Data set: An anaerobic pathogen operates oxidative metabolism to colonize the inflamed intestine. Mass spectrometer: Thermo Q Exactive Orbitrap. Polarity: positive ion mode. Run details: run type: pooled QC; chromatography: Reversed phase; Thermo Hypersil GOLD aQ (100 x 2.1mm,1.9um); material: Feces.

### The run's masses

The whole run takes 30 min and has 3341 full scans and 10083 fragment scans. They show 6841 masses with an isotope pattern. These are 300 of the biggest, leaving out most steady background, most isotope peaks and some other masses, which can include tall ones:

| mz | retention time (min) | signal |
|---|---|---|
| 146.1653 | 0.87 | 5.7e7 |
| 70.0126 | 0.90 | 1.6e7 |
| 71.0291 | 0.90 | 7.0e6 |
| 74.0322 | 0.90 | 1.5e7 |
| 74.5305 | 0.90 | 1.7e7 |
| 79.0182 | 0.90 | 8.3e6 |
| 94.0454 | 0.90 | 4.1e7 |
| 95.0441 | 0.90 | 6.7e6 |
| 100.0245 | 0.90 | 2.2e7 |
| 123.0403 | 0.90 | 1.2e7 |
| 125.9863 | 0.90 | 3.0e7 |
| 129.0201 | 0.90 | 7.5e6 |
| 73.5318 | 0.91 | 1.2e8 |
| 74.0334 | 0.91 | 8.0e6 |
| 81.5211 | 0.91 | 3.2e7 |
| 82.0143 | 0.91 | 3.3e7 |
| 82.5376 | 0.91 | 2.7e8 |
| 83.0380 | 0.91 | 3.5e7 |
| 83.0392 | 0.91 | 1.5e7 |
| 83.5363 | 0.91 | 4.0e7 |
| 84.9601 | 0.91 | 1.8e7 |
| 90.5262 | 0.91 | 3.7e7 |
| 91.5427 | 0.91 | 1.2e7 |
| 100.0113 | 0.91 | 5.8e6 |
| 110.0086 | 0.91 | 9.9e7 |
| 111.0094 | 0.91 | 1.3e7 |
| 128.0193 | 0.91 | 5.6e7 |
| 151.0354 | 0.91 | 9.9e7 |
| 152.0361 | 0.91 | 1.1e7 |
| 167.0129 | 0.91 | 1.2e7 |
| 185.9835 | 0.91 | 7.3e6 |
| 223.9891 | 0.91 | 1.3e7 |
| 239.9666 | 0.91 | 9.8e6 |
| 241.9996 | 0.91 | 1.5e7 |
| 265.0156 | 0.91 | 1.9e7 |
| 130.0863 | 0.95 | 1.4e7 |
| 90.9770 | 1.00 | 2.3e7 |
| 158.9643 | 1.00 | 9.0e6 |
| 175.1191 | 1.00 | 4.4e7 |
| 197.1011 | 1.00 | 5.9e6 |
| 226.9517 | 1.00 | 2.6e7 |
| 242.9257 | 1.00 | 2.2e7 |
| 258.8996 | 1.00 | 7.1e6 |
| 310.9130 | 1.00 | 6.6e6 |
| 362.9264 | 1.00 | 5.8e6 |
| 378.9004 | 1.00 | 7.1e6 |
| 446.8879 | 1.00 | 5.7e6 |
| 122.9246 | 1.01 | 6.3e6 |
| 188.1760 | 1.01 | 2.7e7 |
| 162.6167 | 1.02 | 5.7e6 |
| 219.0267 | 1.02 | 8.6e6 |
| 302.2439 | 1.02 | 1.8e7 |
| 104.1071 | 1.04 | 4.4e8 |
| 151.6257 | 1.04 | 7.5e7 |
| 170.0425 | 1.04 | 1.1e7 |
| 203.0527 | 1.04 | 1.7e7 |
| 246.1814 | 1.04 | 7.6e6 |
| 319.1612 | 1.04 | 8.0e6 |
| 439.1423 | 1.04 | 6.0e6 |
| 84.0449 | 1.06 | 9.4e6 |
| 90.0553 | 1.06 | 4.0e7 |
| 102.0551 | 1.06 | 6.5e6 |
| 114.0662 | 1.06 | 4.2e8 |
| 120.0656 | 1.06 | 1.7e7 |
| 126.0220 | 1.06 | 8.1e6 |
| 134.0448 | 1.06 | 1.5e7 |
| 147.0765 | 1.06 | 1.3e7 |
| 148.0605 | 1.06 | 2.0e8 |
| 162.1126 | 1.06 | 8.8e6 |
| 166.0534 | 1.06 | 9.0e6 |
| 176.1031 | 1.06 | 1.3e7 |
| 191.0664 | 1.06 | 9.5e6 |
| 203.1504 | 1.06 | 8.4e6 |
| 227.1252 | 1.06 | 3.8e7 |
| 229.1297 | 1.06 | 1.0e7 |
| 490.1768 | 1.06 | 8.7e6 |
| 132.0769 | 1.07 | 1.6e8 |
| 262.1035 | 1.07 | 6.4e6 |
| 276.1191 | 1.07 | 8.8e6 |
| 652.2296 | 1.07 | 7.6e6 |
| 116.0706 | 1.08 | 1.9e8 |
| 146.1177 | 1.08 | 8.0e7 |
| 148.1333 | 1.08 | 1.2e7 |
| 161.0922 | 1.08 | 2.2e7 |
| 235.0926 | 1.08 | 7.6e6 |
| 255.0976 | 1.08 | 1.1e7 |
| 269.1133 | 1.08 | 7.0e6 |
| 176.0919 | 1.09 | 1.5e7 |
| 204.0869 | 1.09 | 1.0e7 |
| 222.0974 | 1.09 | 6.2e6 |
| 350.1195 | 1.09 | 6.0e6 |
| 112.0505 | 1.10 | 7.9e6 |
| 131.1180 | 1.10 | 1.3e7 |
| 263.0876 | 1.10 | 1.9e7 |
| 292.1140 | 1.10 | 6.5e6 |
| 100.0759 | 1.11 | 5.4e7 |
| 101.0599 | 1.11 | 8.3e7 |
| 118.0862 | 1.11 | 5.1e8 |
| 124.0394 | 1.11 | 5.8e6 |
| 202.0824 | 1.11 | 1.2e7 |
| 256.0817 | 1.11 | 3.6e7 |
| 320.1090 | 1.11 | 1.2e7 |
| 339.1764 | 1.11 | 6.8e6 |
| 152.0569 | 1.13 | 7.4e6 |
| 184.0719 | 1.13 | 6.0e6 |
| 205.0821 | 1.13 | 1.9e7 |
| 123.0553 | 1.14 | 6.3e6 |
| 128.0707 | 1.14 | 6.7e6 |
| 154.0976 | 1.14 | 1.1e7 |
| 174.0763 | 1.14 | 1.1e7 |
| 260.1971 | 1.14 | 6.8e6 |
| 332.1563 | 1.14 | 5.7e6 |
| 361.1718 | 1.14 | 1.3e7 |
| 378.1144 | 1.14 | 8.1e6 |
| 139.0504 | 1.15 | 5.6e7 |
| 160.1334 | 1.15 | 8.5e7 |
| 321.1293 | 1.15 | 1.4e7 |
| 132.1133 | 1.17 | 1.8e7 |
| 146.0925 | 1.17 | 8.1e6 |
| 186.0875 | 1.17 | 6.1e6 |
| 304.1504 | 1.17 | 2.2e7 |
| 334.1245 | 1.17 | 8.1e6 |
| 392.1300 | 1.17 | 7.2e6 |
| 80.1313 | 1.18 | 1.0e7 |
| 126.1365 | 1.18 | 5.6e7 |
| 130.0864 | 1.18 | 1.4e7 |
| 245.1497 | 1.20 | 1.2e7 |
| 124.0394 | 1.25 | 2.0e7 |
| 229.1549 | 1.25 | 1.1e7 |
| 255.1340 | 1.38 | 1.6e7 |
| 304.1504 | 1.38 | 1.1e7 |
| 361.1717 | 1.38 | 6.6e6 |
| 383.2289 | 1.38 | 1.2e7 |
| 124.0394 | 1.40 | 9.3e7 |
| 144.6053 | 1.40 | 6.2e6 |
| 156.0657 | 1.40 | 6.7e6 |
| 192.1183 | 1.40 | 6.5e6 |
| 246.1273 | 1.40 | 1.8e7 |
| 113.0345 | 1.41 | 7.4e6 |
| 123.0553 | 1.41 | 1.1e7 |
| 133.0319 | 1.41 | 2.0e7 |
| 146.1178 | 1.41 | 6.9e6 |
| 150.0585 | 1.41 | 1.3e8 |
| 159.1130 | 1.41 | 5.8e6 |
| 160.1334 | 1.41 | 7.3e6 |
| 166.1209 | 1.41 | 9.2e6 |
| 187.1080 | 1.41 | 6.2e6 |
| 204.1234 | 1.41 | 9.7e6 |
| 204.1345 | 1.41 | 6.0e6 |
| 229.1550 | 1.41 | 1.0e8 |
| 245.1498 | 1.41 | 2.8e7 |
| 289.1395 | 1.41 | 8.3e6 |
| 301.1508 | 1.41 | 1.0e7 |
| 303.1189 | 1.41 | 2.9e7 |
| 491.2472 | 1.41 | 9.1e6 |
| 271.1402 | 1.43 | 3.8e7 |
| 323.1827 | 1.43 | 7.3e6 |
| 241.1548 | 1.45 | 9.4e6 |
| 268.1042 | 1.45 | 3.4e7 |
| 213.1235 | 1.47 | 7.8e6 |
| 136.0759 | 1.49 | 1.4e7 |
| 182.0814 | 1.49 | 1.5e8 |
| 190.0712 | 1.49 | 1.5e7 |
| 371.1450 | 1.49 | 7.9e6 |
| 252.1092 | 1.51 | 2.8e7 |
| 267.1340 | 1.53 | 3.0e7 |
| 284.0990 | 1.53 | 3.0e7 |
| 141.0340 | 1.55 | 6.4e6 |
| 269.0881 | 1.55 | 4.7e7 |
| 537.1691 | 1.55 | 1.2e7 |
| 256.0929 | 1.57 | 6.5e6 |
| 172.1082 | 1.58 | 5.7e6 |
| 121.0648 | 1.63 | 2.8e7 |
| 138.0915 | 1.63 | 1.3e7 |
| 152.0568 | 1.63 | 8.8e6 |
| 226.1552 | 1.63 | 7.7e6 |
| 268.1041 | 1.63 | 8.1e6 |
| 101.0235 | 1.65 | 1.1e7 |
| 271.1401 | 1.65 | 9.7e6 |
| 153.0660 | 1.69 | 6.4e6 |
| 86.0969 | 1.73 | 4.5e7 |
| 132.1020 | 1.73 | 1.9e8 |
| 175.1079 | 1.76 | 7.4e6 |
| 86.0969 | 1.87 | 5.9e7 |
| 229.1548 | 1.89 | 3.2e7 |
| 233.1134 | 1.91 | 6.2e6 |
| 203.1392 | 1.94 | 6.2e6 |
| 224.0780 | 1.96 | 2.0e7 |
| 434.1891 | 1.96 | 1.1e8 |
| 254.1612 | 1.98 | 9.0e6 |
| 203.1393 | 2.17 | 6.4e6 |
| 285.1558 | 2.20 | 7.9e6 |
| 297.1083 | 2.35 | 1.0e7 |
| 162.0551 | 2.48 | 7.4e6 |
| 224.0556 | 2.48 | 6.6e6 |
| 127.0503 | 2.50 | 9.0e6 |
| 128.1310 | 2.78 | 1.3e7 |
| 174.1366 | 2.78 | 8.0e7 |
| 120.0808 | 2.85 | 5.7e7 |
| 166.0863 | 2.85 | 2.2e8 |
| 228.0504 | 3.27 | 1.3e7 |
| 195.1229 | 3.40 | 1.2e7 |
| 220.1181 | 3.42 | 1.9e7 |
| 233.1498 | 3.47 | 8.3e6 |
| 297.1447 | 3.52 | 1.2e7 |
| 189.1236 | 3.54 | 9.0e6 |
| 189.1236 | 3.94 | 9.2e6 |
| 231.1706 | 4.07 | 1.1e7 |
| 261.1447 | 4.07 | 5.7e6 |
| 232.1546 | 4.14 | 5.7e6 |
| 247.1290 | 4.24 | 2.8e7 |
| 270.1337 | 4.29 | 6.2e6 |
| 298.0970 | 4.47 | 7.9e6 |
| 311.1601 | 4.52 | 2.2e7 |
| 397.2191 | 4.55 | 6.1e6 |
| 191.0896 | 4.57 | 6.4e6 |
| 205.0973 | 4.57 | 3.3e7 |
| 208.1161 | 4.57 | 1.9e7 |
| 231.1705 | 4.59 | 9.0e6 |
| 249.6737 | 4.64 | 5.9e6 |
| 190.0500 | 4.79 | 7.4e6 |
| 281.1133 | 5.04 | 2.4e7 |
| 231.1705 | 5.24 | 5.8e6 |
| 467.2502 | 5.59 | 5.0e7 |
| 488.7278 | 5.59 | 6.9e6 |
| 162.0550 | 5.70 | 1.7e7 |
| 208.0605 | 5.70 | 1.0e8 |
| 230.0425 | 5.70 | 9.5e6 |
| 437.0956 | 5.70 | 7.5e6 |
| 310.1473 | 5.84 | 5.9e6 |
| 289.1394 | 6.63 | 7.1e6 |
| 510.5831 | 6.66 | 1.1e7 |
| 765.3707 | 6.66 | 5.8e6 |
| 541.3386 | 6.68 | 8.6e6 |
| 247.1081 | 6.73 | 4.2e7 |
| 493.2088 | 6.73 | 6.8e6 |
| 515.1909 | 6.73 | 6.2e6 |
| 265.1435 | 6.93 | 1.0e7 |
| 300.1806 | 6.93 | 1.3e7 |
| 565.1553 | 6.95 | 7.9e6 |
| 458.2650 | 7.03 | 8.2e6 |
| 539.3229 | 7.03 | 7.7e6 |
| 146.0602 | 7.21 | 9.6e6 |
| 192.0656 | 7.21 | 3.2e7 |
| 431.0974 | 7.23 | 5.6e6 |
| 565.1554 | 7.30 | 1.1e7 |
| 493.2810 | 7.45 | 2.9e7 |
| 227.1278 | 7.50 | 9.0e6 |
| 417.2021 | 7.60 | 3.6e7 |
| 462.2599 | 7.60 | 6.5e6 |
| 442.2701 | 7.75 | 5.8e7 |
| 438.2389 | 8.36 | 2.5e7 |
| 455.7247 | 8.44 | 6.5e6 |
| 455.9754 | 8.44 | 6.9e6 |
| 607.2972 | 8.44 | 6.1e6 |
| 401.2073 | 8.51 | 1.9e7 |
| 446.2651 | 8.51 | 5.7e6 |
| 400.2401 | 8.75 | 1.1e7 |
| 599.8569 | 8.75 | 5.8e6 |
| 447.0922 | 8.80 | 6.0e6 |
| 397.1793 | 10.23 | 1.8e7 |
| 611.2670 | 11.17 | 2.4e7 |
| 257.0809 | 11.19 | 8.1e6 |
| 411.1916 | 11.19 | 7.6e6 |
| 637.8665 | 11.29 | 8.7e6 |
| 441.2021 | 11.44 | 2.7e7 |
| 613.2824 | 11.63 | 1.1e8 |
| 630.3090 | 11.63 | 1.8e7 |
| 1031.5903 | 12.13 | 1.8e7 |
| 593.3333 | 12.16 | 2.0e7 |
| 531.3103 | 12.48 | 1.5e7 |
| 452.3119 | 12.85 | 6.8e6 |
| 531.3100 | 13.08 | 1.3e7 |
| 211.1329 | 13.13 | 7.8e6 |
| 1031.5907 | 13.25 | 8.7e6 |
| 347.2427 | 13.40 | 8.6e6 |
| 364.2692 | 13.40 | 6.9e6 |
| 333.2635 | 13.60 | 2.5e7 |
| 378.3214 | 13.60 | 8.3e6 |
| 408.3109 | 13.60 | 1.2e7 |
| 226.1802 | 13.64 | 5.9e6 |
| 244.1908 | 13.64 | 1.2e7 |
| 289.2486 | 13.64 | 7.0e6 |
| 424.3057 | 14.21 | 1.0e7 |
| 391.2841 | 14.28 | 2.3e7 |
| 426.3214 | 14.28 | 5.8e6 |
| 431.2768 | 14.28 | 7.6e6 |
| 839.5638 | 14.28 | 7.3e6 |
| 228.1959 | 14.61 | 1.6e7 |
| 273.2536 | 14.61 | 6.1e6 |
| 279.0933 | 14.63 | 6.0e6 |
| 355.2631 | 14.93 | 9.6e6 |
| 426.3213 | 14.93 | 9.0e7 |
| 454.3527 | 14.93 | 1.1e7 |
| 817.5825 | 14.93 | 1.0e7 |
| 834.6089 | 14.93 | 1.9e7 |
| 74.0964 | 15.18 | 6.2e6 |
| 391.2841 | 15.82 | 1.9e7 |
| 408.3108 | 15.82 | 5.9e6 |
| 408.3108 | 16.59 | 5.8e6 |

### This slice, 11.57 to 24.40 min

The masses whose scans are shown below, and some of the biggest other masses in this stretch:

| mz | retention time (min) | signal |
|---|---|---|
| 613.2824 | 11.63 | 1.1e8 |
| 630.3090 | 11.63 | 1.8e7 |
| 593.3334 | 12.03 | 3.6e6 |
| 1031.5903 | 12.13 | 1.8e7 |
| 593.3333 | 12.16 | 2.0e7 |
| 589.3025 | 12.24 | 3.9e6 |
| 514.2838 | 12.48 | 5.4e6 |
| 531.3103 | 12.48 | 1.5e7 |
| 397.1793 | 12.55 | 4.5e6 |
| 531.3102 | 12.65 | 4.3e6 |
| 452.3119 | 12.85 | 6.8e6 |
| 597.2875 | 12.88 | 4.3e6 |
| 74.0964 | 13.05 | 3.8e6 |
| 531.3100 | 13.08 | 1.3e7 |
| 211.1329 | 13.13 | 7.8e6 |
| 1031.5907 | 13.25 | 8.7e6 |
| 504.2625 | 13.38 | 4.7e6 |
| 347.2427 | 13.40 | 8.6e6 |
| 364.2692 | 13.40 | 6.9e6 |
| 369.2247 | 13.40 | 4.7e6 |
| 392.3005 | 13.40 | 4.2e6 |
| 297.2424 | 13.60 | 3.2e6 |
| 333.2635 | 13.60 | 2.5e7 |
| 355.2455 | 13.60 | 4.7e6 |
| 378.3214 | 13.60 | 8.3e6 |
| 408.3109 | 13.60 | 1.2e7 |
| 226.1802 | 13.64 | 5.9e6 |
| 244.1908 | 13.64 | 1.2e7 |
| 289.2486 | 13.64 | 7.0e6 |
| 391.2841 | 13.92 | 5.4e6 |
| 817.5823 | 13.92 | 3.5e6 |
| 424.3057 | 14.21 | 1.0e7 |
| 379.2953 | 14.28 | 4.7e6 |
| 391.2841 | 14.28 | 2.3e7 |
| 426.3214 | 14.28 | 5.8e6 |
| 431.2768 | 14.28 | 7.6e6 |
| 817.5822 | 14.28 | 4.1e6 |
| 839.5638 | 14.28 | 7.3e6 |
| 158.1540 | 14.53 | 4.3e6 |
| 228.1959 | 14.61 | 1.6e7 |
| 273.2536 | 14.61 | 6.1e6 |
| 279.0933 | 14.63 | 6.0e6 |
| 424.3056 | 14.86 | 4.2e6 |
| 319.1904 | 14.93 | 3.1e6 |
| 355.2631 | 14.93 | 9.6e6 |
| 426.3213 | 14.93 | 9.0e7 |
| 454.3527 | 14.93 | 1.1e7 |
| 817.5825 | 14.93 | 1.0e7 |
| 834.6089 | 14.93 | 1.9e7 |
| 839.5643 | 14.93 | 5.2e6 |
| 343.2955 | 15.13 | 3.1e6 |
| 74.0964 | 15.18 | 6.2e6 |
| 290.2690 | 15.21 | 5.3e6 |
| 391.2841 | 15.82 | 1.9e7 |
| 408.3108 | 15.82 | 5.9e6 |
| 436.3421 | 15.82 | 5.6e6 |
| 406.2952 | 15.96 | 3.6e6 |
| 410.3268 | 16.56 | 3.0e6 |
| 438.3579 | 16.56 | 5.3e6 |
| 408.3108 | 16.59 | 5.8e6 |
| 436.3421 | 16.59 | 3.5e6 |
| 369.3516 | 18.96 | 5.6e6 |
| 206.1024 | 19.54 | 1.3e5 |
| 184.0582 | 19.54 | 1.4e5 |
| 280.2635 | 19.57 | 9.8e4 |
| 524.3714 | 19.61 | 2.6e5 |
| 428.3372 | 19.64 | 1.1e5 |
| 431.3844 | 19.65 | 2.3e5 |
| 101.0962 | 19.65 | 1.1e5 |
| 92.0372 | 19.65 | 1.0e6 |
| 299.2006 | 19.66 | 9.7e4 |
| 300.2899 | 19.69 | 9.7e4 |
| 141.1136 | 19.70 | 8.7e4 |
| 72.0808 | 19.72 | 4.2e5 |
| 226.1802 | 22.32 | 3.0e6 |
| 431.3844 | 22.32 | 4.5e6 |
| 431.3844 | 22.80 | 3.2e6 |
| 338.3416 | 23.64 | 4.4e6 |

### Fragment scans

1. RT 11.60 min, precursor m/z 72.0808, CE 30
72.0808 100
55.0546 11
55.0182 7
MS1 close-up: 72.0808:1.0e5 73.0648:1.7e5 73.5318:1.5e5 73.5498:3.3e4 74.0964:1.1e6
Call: The ion is C4H10N+. Possibly formed in the source.

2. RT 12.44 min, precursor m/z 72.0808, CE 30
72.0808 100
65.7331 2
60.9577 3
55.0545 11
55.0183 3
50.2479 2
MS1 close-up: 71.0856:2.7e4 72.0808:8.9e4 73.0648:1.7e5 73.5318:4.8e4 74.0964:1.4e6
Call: The ion is C4H10N+. Possibly formed in the source.

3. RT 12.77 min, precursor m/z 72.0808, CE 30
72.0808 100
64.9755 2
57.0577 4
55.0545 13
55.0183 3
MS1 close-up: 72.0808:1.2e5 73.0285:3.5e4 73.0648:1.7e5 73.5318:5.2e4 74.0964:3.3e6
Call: The ion is C4H10N+.

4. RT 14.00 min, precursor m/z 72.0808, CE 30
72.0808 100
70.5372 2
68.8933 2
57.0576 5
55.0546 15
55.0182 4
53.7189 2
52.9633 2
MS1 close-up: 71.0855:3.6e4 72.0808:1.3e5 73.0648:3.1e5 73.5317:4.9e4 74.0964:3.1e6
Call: Likely formula C4H9N ([M+H]+, ion C4H10N+).
Ranked candidates for C4H9N [M+H]+: 19% Pyrrolidine, C1CCNC1; 4% butan-2-imine, CCC(C)=N; 77% none of these

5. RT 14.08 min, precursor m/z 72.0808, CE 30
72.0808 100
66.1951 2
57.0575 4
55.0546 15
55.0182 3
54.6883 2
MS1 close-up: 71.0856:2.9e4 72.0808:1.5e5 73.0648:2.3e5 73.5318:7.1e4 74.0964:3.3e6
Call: The ion is C4H10N+.

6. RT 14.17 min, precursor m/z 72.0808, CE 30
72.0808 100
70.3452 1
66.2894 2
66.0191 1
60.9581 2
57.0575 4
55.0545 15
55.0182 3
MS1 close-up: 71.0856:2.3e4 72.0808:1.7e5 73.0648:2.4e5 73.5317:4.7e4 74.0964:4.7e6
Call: The ion is C4H10N+.

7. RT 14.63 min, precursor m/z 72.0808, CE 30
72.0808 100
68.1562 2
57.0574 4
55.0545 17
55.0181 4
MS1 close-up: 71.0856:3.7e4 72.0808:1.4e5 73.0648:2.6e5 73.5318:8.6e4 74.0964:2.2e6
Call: The ion is C4H10N+.

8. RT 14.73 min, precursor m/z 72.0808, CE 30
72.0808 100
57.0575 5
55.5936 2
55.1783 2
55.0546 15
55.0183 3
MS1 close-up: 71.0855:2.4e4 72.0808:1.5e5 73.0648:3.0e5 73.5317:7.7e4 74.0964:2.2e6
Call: The ion is C4H10N+.

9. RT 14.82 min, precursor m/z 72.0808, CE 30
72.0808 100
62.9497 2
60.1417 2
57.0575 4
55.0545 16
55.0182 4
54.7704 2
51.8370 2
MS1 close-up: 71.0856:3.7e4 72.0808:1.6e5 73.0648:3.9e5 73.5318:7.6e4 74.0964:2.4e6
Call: The ion is C4H10N+.

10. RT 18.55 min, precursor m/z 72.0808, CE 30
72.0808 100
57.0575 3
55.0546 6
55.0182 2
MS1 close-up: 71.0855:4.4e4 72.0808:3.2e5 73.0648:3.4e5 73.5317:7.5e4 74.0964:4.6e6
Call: The ion is C4H10N+. Possibly formed in the source.

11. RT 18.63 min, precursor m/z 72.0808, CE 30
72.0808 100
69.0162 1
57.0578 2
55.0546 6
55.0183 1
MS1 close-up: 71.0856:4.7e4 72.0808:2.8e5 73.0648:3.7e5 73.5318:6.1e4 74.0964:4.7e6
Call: The ion is C4H10N+.

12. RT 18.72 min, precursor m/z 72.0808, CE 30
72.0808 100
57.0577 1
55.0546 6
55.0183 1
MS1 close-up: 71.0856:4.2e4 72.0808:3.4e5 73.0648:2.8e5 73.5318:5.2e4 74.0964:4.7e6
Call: The ion is C4H10N+.

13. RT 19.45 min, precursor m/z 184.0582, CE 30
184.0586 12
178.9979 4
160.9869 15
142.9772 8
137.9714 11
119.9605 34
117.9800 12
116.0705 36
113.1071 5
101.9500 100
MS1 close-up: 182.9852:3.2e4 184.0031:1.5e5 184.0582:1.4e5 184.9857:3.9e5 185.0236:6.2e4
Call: Likely inorganic or metal-containing ion. The spectrum may be mixed.

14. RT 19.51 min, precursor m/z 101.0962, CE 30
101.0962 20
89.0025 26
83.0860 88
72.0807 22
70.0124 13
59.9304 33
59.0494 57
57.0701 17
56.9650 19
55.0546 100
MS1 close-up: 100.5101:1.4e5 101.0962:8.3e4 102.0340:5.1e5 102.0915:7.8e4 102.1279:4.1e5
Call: Likely formula C6H12O ([M+H]+, ion C6H13O+). The spectrum may be mixed.
Ranked candidates for C6H12O [M+H]+: 34% Methyl isobutyl ketone, CC(=O)CC(C)C; 3% 3-Hexen-1-ol, CCC=CCCO; 3% Ethyl isopropyl ketone, CCC(=O)C(C)C; 60% none of these

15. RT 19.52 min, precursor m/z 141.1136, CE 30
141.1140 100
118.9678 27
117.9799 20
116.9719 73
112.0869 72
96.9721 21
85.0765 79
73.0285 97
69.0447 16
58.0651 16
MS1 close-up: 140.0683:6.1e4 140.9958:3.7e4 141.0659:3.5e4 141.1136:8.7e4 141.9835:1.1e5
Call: The ion is C6H13N4+. The spectrum may be mixed.

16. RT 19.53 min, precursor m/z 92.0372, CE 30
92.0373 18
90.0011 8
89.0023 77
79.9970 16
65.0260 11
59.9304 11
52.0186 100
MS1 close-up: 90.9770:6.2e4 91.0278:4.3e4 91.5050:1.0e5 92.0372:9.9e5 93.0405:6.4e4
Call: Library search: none. No confident formula. Precursor loses HCN to 65.0260. Small ions: 52.0186 C3H2N+.

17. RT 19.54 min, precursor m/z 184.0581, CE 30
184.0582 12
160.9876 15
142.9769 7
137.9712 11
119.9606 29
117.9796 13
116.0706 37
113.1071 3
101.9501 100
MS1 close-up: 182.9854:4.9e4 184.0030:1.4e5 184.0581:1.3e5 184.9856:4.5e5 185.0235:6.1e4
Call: Likely inorganic or metal-containing ion. The spectrum may be mixed.

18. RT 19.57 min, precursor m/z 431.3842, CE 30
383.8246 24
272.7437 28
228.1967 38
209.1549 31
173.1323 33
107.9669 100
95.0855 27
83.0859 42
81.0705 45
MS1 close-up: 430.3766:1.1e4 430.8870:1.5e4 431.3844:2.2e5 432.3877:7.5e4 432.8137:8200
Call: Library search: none. No confident formula. Small ions: 173.1323 C13H17+, 95.0855 C7H11+, 83.0859 C6H11+, 81.0705 C6H9+.

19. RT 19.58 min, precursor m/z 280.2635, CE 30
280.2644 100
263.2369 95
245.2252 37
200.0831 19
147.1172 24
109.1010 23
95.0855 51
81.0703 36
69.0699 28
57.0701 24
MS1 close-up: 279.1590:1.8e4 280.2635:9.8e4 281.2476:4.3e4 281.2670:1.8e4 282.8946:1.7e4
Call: The ion is C18H34NO+.

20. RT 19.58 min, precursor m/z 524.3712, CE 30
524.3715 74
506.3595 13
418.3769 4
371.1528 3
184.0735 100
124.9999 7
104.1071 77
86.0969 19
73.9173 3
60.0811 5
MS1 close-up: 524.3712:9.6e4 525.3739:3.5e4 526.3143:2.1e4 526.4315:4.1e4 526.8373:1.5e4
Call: Fragments are those of a lysophosphatidylcholine. Mass fits LPC 18:0, C26H54NO7P, as [M+H]+.

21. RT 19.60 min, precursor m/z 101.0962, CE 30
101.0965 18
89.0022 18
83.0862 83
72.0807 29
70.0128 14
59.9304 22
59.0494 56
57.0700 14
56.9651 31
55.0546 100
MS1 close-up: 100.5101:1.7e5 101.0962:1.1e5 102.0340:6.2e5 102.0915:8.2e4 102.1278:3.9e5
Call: Likely formula C6H12O ([M+H]+, ion C6H13O+). The spectrum may be mixed.
Ranked candidates for C6H12O [M+H]+: 34% Methyl isobutyl ketone, CC(=O)CC(C)C; 3% 3-Hexen-1-ol, CCC=CCCO; 3% Ethyl isopropyl ketone, CCC(=O)C(C)C; 60% none of these

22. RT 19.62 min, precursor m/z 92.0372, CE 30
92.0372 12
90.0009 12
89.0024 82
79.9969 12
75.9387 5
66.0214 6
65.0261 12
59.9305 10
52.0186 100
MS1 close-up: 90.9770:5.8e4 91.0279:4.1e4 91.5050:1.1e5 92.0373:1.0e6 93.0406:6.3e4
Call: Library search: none. No confident formula. Precursor loses HCN to 65.0261. Small ions: 52.0186 C3H2N+.

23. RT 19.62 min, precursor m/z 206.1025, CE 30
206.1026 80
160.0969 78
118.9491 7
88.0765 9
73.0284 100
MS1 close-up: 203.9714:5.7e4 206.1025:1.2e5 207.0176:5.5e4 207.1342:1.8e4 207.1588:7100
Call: Likely formula C8H15NO5 ([M+H]+, ion C8H16NO5+). Likely class: Carboxylic acids and derivatives.
Ranked candidates for C8H15NO5 [M+H]+: 12% O=COCCN(CCO)CCOC=O (in silico); 88% none of these

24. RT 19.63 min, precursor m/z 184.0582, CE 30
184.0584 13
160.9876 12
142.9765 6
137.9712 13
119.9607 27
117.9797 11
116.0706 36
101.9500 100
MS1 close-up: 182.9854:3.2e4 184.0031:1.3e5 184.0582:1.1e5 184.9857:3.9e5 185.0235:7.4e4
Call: Likely inorganic or metal-containing ion. The spectrum may be mixed.

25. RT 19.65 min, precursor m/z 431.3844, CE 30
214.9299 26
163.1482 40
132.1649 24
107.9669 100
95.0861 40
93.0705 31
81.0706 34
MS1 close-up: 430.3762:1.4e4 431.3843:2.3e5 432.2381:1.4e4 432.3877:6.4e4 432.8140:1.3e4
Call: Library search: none. No confident formula. Small ions: 163.1482 C12H19+, 95.0861 C7H11+.

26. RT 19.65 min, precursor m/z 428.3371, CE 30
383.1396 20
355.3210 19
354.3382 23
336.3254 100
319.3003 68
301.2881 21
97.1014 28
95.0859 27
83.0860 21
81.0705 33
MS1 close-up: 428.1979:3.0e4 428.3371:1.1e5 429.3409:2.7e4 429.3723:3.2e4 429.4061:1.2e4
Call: The ion is C24H46NO5+.

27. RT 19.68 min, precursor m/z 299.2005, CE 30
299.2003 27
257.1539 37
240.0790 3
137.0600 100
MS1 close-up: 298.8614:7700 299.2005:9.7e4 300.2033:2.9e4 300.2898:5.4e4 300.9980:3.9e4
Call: Best ion formula, uncertain: C20H27O2+.

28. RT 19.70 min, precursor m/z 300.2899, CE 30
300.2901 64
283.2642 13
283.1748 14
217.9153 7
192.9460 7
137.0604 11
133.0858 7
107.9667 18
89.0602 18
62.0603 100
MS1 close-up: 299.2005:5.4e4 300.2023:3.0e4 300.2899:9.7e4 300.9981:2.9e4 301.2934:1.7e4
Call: Level 3: NAE 16:0 | C18H37NO2 | [M+H]+.

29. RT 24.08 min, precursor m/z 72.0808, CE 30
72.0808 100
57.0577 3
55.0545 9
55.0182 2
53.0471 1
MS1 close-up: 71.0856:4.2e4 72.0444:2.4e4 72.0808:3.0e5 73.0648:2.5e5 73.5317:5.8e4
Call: The ion is C4H10N+.

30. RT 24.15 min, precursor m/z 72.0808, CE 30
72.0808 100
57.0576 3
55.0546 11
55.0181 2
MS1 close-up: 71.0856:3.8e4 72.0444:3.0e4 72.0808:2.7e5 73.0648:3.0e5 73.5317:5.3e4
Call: The ion is C4H10N+.

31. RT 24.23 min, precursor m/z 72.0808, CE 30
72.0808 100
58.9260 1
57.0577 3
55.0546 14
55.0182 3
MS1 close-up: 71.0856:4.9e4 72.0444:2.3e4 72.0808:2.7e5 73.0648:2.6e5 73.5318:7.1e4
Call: The ion is C4H10N+.

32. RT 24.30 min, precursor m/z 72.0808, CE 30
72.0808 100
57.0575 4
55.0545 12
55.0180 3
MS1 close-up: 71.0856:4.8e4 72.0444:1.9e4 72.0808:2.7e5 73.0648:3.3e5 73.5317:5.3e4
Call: The ion is C4H10N+.

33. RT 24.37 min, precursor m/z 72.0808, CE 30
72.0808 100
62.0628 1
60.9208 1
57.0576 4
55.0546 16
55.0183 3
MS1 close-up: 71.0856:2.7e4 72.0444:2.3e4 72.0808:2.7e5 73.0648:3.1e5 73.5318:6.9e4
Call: The ion is C4H10N+.

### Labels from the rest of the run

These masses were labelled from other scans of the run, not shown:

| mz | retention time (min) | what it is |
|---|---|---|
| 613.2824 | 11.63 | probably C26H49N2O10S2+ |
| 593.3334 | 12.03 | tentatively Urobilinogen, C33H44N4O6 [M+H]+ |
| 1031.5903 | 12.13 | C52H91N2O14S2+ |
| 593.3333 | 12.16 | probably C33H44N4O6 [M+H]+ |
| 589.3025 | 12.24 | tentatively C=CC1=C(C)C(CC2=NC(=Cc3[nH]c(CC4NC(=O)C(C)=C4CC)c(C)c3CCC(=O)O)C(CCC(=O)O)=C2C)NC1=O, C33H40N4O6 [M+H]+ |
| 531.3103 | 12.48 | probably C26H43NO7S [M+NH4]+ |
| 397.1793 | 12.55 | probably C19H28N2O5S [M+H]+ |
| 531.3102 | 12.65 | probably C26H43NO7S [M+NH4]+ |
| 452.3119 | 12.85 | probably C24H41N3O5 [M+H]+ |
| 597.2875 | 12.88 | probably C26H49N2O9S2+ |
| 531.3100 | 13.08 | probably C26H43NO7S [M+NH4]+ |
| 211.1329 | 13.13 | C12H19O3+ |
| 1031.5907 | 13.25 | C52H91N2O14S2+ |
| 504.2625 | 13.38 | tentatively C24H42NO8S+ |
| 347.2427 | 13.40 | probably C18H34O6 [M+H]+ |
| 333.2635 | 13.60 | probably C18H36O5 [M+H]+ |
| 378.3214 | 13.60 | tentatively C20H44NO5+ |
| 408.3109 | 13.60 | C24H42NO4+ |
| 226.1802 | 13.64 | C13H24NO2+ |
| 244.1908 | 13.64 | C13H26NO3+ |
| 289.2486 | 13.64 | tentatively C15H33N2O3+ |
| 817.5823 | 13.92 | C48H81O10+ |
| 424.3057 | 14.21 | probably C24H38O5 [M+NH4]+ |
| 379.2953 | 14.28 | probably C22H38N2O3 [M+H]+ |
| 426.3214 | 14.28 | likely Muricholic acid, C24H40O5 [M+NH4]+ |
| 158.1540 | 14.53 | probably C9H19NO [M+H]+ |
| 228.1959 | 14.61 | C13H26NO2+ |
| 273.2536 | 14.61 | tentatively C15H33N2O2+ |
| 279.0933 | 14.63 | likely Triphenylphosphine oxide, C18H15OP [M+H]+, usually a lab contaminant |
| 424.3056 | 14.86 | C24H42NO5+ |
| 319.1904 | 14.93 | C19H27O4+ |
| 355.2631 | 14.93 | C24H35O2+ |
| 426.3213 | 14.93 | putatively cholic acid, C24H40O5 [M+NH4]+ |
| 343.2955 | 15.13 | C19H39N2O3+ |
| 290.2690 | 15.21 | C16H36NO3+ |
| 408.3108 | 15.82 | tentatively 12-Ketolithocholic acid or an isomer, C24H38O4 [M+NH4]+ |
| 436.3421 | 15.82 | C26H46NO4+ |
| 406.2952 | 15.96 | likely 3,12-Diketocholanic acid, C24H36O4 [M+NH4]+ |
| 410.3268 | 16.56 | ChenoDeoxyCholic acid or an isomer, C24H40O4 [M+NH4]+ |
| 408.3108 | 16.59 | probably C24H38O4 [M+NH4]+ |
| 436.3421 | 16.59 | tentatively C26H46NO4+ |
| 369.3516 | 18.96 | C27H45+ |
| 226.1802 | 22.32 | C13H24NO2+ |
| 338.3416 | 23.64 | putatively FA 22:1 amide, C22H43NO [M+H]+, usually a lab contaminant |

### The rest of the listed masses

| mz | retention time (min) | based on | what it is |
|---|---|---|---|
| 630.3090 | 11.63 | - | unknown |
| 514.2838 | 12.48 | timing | probably [M+H]+ of the molecule that gives 531.3103 (C26H43NO7S) |
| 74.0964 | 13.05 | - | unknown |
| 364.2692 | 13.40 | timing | probably [M+NH4]+ of the molecule that gives 347.2427 (C18H34O6) |
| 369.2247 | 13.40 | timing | probably [M+Na]+ of the molecule that gives 347.2427 (C18H34O6) |
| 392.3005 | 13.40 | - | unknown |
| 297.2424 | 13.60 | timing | probably [M+H-2H2O]+ of the molecule that gives 333.2635 (C18H36O5) |
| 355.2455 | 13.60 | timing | probably [M+Na]+ of the molecule that gives 333.2635 (C18H36O5) |
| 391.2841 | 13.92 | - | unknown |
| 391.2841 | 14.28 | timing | probably [M+H-H2O]+ of the molecule that gives 426.3214 (likely Muricholic acid) |
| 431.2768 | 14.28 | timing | probably [M+Na]+ of the molecule that gives 426.3214 (likely Muricholic acid) |
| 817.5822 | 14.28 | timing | probably [2M+H]+ of the molecule that gives 426.3214 (likely Muricholic acid) |
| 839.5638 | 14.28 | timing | probably [2M+Na]+ of the molecule that gives 426.3214 (likely Muricholic acid) |
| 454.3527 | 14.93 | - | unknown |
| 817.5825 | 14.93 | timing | probably [2M+H]+ of the molecule that gives 426.3213 (putatively cholic acid) |
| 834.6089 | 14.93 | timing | probably [2M+NH4]+ of the molecule that gives 426.3213 (putatively cholic acid) |
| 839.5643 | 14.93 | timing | probably [2M+Na]+ of the molecule that gives 426.3213 (putatively cholic acid) |
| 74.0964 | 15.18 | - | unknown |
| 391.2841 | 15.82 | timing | probably [M+H]+ of the molecule that gives 408.3108 (tentatively 12-Ketolithocholic acid or an isomer) |
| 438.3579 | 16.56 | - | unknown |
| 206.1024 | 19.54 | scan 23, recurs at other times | probably C8H15NO5 [M+H]+ (perhaps background, or a peak's tail) |
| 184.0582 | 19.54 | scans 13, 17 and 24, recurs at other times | probably an inorganic or metal-containing ion (perhaps background, or a peak's tail) |
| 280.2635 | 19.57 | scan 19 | C18H34NO+ |
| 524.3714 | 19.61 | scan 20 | LPC 18:0, C26H54NO7P [M+H]+ |
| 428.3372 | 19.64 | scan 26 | C24H46NO5+ |
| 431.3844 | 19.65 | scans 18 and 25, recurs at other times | unknown (perhaps background, or a peak's tail) |
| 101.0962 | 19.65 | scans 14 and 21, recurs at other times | probably C6H12O [M+H]+ (the spectrum may be mixed) (perhaps background, or a peak's tail) |
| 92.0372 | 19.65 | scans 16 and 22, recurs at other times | unknown (perhaps background, or a peak's tail) |
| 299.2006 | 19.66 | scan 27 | tentatively C20H27O2+ |
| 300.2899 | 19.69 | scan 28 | NAE 16:0, C18H37NO2 [M+H]+ |
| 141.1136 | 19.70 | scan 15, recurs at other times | probably C6H13N4+ (the spectrum may be mixed) (perhaps background, or a peak's tail) |
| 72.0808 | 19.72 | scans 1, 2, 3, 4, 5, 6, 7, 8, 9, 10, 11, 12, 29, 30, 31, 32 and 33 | probably C4H9N [M+H]+ |
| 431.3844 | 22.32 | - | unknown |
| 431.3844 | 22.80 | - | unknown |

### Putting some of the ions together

- At 12.48 min, 2 masses probably come from one molecule, C26H43NO7S: 531.3103 [M+NH4]+ and 514.2838 [M+H]+.
- At 13.40 min, 3 masses probably come from one molecule, C18H34O6: 347.2427 [M+H]+, 369.2247 [M+Na]+ and 364.2692 [M+NH4]+.
- At 13.60 min, 3 masses probably come from one molecule, C18H36O5: 333.2635 [M+H]+, 355.2455 [M+Na]+ and 297.2424 [M+H-2H2O]+.
- At 14.28 min, 5 masses probably come from one molecule, likely Muricholic acid (C24H40O5): 426.3214 [M+NH4]+, 431.2768 [M+Na]+, 391.2841 [M+H-H2O]+, 817.5822 [2M+H]+ and 839.5638 [2M+Na]+.
- At 14.93 min, 4 masses probably come from one molecule, putatively cholic acid (C24H40O5): 426.3213 [M+NH4]+, 817.5825 [2M+H]+, 839.5643 [2M+Na]+ and 834.6089 [2M+NH4]+.
- At 15.82 min, 2 masses probably come from one molecule, tentatively 12-Ketolithocholic acid or an isomer (C24H38O4): 408.3108 [M+NH4]+ and 391.2841 [M+H]+.